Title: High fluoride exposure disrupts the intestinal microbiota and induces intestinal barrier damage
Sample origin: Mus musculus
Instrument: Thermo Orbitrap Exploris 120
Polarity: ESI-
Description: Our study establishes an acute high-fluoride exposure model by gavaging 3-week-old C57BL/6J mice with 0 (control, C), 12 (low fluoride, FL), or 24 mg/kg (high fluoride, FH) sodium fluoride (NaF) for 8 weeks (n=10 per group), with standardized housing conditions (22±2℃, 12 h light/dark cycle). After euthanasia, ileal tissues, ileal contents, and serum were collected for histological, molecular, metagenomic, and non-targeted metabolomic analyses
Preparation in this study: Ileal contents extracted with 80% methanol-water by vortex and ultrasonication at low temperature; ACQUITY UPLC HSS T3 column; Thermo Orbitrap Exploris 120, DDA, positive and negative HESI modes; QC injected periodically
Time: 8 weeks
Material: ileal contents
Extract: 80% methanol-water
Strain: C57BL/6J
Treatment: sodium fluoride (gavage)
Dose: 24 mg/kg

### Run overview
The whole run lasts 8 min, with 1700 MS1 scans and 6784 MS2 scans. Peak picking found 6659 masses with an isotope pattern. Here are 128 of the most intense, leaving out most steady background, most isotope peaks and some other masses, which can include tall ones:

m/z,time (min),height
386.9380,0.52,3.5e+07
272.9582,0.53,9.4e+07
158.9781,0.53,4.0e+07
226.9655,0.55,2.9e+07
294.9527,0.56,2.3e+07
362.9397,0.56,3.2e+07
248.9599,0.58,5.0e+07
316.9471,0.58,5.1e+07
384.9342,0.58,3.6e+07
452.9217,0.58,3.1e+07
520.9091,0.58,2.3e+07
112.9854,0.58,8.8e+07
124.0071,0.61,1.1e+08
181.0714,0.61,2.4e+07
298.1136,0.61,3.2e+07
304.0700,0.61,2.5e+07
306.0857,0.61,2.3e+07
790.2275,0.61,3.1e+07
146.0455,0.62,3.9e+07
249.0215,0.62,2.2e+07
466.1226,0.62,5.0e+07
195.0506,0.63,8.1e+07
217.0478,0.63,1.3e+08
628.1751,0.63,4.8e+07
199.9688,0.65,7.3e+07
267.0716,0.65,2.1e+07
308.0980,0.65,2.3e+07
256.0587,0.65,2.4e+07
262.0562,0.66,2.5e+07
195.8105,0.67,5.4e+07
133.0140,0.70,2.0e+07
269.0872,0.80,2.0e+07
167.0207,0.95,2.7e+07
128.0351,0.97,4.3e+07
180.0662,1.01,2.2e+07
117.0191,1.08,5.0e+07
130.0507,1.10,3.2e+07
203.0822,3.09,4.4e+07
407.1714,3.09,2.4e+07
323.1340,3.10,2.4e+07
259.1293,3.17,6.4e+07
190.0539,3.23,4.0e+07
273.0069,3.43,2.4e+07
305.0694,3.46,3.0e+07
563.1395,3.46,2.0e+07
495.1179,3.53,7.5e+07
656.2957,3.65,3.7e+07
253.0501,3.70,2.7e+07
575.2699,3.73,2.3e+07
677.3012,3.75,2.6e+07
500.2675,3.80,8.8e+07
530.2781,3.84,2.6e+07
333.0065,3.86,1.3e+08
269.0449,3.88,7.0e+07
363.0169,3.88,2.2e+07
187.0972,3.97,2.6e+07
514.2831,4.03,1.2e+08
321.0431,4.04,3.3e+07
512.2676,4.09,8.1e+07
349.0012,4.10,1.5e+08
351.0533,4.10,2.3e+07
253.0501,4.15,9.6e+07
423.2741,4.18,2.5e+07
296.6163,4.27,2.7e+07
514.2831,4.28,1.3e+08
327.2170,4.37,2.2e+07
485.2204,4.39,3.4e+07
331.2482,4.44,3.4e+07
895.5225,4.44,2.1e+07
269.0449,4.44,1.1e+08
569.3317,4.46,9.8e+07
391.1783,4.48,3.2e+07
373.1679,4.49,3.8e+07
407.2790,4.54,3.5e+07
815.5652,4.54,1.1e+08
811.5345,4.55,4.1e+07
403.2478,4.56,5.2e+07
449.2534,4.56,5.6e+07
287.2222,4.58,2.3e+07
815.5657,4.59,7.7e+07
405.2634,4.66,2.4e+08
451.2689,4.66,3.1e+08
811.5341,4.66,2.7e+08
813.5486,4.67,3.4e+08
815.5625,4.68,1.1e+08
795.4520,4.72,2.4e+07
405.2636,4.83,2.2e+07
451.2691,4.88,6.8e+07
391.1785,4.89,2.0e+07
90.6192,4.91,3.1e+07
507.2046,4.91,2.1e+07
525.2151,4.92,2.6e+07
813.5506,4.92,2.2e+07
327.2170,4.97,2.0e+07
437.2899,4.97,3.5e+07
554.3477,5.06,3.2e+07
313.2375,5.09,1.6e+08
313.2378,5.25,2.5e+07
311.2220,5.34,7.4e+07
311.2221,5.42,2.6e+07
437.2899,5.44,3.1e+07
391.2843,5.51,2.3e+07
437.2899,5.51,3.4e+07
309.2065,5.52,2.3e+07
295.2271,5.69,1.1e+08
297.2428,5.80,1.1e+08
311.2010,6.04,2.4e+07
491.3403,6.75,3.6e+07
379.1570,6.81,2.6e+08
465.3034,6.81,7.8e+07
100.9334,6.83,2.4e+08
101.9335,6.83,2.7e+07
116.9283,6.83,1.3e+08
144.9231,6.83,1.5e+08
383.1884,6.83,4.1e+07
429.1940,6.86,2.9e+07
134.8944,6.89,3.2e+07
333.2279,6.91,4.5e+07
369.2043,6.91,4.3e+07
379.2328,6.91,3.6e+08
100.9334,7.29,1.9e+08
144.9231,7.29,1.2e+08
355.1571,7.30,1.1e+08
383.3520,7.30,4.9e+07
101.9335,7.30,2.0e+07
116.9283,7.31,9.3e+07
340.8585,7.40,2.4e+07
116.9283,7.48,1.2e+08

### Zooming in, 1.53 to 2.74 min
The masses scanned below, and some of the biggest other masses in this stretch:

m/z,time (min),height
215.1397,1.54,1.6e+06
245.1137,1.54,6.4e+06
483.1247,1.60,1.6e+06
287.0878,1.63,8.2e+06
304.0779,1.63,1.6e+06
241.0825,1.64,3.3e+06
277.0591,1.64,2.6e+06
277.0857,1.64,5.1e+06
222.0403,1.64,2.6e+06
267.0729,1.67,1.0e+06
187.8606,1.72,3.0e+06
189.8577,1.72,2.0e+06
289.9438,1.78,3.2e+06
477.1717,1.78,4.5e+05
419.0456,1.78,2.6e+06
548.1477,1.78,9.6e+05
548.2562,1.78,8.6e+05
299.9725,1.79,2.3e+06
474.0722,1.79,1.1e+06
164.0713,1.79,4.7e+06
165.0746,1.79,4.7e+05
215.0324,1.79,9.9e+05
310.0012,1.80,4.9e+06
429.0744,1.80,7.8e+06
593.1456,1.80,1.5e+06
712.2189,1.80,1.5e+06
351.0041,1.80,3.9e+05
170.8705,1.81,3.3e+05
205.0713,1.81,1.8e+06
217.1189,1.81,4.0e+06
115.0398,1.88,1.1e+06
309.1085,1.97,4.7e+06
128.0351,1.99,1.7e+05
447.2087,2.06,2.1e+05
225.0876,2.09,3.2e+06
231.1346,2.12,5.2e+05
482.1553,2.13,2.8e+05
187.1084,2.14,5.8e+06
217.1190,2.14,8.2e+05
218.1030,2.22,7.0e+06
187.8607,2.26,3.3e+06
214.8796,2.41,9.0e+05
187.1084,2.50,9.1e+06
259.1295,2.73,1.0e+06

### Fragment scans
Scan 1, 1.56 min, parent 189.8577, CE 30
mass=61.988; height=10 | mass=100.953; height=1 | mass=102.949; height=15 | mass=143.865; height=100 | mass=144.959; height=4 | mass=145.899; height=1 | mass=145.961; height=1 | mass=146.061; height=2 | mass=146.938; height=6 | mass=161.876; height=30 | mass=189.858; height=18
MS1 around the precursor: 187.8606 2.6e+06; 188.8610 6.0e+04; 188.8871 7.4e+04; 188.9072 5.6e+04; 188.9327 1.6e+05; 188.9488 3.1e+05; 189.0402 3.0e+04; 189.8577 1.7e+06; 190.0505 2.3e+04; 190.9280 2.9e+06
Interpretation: Likely inorganic or metal-containing ion. A better scan would help confirm this. Estimated probability 0.78.

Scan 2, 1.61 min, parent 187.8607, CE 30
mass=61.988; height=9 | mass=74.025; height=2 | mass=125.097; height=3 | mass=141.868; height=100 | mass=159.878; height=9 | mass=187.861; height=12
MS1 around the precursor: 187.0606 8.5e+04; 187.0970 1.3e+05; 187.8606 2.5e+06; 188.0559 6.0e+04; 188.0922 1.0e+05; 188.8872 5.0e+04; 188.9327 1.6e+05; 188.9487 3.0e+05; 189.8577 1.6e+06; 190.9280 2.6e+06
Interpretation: Likely inorganic or metal-containing ion. Estimated probability 0.80.

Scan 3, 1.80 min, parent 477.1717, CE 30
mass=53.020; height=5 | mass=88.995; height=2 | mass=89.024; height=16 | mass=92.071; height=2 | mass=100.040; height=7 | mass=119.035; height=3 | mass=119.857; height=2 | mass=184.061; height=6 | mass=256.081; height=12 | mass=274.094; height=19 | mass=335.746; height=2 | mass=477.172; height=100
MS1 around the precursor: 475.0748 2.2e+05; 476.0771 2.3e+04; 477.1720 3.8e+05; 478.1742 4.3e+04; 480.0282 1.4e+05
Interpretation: [M-H]- of C19H30N2O12; best candidate, uncertain: (NAG)(anNAM)-None, CC(=O)NC1C(OC2C3COC(O3)C(NC(C)=O)C2OC(C)C(=O)O)OC(CO)C(O)C1O. Estimated probability 0.62.
Candidates for C19H30N2O12 [M-H]-, with the chance of each:
  (NAG)(anNAM)-None, CC(=O)NC1C(OC2C3COC(O3)C(NC(C)=O)C2OC(C)C(=O)O)OC(CO)C(O)C1O 62%
  something else 38%
Fragment ions:
  89.024 = C3H5O3-
  92.071 = C3H10NO2-
  100.040 = C4H6NO2-
  119.035 = C4H7O4-
  184.061 = C8H10NO4-
  256.081 = C11H14NO6-
  274.094 = C11H16NO7-
  477.172 = C19H29N2O12- precursor

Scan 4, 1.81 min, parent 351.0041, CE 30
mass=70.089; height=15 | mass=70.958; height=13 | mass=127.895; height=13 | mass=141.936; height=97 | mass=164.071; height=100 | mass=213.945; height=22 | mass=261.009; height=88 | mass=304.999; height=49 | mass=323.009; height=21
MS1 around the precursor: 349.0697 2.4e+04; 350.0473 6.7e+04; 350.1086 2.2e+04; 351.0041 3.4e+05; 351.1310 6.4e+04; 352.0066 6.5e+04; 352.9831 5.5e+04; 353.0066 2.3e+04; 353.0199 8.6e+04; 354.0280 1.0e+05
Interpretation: Neutral losses: CO to 323.009, CH2O2 to 304.999.

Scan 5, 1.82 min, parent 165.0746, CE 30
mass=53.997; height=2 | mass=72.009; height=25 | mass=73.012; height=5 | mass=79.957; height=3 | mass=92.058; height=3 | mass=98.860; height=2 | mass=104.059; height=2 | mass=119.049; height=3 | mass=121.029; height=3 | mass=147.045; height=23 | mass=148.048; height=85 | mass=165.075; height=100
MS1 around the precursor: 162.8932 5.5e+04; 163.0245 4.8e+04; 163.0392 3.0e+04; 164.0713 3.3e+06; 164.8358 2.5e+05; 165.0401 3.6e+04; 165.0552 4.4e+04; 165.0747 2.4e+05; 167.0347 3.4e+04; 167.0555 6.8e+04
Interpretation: Ion formula C9H10NO2-; adduct and structure open. What was isolated is the M+1 isotope of that ion. The spectrum may be mixed.

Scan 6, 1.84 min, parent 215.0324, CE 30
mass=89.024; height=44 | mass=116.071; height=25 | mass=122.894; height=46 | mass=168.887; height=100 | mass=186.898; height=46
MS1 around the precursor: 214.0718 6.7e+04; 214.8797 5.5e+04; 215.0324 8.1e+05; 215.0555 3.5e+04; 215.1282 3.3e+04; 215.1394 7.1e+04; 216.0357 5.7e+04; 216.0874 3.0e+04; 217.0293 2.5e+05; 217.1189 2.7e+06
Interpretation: Likely inorganic or metal-containing ion. Estimated probability 0.80.

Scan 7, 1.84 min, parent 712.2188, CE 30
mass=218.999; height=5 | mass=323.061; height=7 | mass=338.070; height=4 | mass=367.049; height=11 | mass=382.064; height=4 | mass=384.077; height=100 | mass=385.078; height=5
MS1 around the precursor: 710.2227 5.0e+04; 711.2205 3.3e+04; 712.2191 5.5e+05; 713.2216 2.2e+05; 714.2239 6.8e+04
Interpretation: Candidate ion formulas, none certain: C30H38N3O17- 0.62. Top candidate: [M-H]- of C30H39N3O17.

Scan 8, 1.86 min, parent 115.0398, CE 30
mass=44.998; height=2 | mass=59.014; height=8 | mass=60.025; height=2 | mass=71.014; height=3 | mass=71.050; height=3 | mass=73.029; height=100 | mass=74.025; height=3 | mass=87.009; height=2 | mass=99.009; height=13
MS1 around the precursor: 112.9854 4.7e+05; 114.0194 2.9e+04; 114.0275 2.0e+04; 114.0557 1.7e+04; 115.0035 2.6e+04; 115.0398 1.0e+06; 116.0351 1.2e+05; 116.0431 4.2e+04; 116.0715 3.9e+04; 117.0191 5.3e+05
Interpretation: Ion formula C5H7O3-; adduct and structure open. Possibly formed in the source. Estimated probability 1.00.
Fragment ions:
  59.014 = C2H3O2-
  73.029 = C3H5O2-
  99.009 = C4H3O3-

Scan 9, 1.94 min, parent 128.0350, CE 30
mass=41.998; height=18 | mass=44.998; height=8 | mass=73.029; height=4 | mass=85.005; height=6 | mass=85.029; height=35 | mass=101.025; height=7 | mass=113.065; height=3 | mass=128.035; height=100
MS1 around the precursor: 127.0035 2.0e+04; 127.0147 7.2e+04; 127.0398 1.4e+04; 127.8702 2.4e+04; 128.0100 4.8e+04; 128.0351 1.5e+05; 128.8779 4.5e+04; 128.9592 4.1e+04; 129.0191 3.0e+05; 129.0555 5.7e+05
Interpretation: Ion formula C5H6NO3-; adduct and structure open. Estimated probability 1.00.
Fragment ions:
  41.998 = CNO-
  44.998 = CHO2-
  73.029 = C3H5O2-
  85.029 = C4H5O2-
  101.025 = C4H5O3-
  128.035 = C5H6NO3- precursor

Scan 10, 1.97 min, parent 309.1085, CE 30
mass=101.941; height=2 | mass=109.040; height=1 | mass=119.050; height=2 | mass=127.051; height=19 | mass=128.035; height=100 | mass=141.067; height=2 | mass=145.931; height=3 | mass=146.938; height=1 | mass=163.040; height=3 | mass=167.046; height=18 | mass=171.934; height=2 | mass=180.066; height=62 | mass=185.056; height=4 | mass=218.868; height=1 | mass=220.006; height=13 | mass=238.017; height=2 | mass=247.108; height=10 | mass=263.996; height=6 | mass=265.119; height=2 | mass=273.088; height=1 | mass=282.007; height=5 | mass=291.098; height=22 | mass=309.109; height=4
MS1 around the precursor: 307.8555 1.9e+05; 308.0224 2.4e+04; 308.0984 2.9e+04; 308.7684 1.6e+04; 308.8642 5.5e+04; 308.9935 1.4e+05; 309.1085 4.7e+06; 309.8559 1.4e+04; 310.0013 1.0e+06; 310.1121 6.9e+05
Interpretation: Level 2: Glutamyltyrosine | C14H18N2O6 | [M-H]- | NC(CCC(O)=NC(Cc1ccc(O)cc1)C(=O)O)C(=O)O. Class: Organic acids and derivatives / Carboxylic acids and derivatives.
Fragment ions:
  109.040 = C5H5N2O-
  119.050 = C8H7O-
  127.051 = C5H7N2O2-
  128.035 = C5H6NO3-
  141.067 = C6H9N2O2-
  163.040 = C9H7O3-
  167.046 = C7H7N2O3-
  180.066 = C9H10NO3-
  185.056 = C7H9N2O4-
  247.108 = C13H15N2O3-
  265.119 = C13H17N2O4-
  273.088 = C14H13N2O4-
  291.098 = C14H15N2O5-
  309.109 = C14H17N2O6- precursor

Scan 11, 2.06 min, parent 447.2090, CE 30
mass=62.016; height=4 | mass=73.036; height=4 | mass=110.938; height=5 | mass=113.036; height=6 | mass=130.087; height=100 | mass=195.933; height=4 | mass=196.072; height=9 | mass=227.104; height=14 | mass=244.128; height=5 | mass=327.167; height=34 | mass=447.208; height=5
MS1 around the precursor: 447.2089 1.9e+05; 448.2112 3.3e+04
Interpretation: C18H31N4O9-; most likely C18H32N4O9 as [M-H]-. No structure assigned. Estimated probability 0.99.
Candidates for C18H32N4O9 [M-H]-, with the chance of each:
  CC(=O)NC1C(NC(=O)CC(N)C(=O)NC(CC(C)C)C(=O)O)OC(CO)C(O)C1O (in silico) 9%
  CCC(C)C(NC(=O)C(N)CC(=O)NC1OC(CO)C(O)C(O)C1NC(C)=O)C(=O)O (in silico) 4%
  something else 87%
Fragment ions:
  113.036 = C4H5N2O2-
  130.087 = C6H12NO2-
  196.072 = C8H10N3O3-
  227.104 = C10H15N2O4-
  327.167 = C14H23N4O5-
  447.208 = C18H31N4O9- precursor

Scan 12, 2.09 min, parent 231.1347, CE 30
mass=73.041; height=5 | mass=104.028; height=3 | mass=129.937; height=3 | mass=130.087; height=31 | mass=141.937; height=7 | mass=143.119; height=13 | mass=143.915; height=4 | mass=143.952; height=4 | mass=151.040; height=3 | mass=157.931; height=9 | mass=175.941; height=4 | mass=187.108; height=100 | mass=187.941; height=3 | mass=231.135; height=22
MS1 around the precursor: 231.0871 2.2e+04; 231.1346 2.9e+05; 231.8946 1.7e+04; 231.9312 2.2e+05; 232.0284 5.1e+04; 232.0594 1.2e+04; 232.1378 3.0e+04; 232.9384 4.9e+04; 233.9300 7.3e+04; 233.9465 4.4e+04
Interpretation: C10H19N2O4-; most likely C10H20N2O4 as [M-H]-. No structure assigned. Estimated probability 1.00. Likely class: Carboxylic acids and derivatives.
Candidates for C10H20N2O4 [M-H]-, with the chance of each:
  Threonylleucine, CC(C)CC(NC(=O)C(N)C(C)O)C(=O)O 24%
  Thr-Ile, CCC(C)C(NC(=O)C(N)C(C)O)C(=O)O 13%
  something else 63%
Fragment ions:
  73.041 = C2H5N2O-
  130.087 = C6H12NO2-
  143.119 = C7H15N2O-
  187.108 = C8H15N2O3-
  231.135 = C10H19N2O4- precursor

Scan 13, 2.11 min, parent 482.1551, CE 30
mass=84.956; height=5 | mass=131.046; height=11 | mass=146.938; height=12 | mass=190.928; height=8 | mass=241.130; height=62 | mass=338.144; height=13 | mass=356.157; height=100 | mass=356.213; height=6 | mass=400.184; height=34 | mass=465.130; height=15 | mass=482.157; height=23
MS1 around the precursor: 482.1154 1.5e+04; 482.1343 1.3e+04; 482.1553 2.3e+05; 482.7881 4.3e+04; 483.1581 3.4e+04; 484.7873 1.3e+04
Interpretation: Neutral losses: NH3 to 465.130.

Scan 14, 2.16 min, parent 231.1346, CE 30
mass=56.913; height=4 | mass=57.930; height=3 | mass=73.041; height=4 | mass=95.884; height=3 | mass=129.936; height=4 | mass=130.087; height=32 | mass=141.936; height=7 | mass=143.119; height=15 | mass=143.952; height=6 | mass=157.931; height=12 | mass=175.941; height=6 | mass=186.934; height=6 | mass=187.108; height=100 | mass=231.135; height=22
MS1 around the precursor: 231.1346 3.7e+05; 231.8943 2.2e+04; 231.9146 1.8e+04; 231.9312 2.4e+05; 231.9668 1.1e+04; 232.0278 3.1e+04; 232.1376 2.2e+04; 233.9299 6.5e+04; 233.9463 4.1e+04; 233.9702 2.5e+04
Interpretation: C10H19N2O4-; most likely C10H20N2O4 as [M-H]-. No structure assigned. Estimated probability 0.99. Likely class: Carboxylic acids and derivatives.
Candidates for C10H20N2O4 [M-H]-, with the chance of each:
  Threonylleucine, CC(C)CC(NC(=O)C(N)C(C)O)C(=O)O 24%
  Thr-Ile, CCC(C)C(NC(=O)C(N)C(C)O)C(=O)O 13%
  something else 63%
Fragment ions:
  73.041 = C2H5N2O-
  130.087 = C6H12NO2-
  143.119 = C7H15N2O-
  187.108 = C8H15N2O3-
  231.135 = C10H19N2O4- precursor

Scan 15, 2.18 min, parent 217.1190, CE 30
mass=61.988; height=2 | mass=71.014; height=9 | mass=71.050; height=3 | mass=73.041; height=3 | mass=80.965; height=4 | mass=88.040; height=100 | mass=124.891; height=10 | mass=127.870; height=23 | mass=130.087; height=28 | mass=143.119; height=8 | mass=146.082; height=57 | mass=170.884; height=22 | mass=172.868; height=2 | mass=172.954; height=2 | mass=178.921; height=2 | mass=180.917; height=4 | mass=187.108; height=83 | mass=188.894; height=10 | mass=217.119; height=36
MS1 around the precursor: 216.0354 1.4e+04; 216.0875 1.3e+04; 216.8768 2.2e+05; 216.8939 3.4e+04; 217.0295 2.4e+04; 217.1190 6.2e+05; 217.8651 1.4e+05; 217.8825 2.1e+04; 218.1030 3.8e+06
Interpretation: Ion formula C9H17N2O4-; adduct and structure open. Estimated probability 1.00. Likely class: Carboxylic acids and derivatives.
Fragment ions:
  71.014 = C3H3O2-
  88.040 = C3H6NO2-
  130.087 = C6H12NO2-
  143.119 = C7H15N2O-
  146.082 = C6H12NO3-
  187.108 = C8H15N2O3-
  217.119 = C9H17N2O4- precursor

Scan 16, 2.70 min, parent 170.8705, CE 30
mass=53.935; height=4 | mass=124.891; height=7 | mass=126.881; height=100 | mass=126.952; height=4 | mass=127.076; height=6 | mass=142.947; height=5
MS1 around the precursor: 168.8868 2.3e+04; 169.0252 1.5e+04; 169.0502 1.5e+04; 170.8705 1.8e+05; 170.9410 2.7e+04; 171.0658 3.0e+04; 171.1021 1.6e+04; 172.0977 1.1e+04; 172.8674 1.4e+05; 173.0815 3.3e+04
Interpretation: Likely inorganic or metal-containing ion. Estimated probability 0.80.

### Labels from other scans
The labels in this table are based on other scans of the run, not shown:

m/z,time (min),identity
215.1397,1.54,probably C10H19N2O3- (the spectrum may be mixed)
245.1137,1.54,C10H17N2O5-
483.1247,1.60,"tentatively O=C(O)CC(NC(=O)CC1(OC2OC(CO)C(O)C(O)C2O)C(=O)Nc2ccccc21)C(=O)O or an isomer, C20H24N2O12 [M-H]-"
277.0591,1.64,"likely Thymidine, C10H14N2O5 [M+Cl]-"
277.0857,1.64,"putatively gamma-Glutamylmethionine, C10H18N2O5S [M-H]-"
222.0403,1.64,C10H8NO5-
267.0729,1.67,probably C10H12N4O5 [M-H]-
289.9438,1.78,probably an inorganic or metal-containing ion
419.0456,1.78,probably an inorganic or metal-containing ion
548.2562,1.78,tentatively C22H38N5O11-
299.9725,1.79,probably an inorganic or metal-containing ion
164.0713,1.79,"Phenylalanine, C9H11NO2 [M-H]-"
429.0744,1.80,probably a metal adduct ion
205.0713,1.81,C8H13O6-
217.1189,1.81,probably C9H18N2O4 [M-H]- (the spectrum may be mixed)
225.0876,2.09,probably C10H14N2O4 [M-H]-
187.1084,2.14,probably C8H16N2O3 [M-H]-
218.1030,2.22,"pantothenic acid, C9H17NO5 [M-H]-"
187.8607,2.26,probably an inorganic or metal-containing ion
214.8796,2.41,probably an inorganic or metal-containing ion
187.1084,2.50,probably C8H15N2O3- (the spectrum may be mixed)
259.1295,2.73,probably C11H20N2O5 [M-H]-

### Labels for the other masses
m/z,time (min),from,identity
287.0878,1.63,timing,probably [M+HCOO]- of the molecule that gives 277.0591 (likely Thymidine)
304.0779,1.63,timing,probably [M+NO3]- of the molecule that gives 277.0591 (likely Thymidine)
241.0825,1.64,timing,probably [M-H]- of the molecule that gives 277.0591 (likely Thymidine)
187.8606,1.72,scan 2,probably an inorganic or metal-containing ion
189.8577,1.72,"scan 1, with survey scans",probably an isotope peak of 187.8606
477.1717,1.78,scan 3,"tentatively (NAG)(anNAM)-None, C19H30N2O12 [M-H]-"
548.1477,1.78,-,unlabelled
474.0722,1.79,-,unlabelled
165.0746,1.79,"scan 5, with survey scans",probably an isotope peak of 164.0713
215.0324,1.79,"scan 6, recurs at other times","probably an inorganic or metal-containing ion (perhaps background, or a peak's tail)"
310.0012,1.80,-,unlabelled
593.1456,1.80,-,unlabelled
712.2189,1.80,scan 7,unlabelled
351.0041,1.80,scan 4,unlabelled
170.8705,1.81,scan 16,probably an inorganic or metal-containing ion
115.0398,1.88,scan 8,C5H7O3-
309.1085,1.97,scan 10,"putatively Glutamyltyrosine, C14H18N2O6 [M-H]-"
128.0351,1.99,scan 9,C5H6NO3-
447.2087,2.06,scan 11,probably C18H32N4O9 [M-H]-
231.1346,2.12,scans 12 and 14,probably C10H20N2O4 [M-H]-
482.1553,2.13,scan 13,unlabelled
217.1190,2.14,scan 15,C9H17N2O4-

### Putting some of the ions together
- At 1.64 min, 4 masses probably come from one molecule, likely Thymidine (C10H14N2O5): 277.0591 [M+Cl]-, 241.0825 [M-H]-, 287.0878 [M+HCOO]- and 304.0779 [M+NO3]-.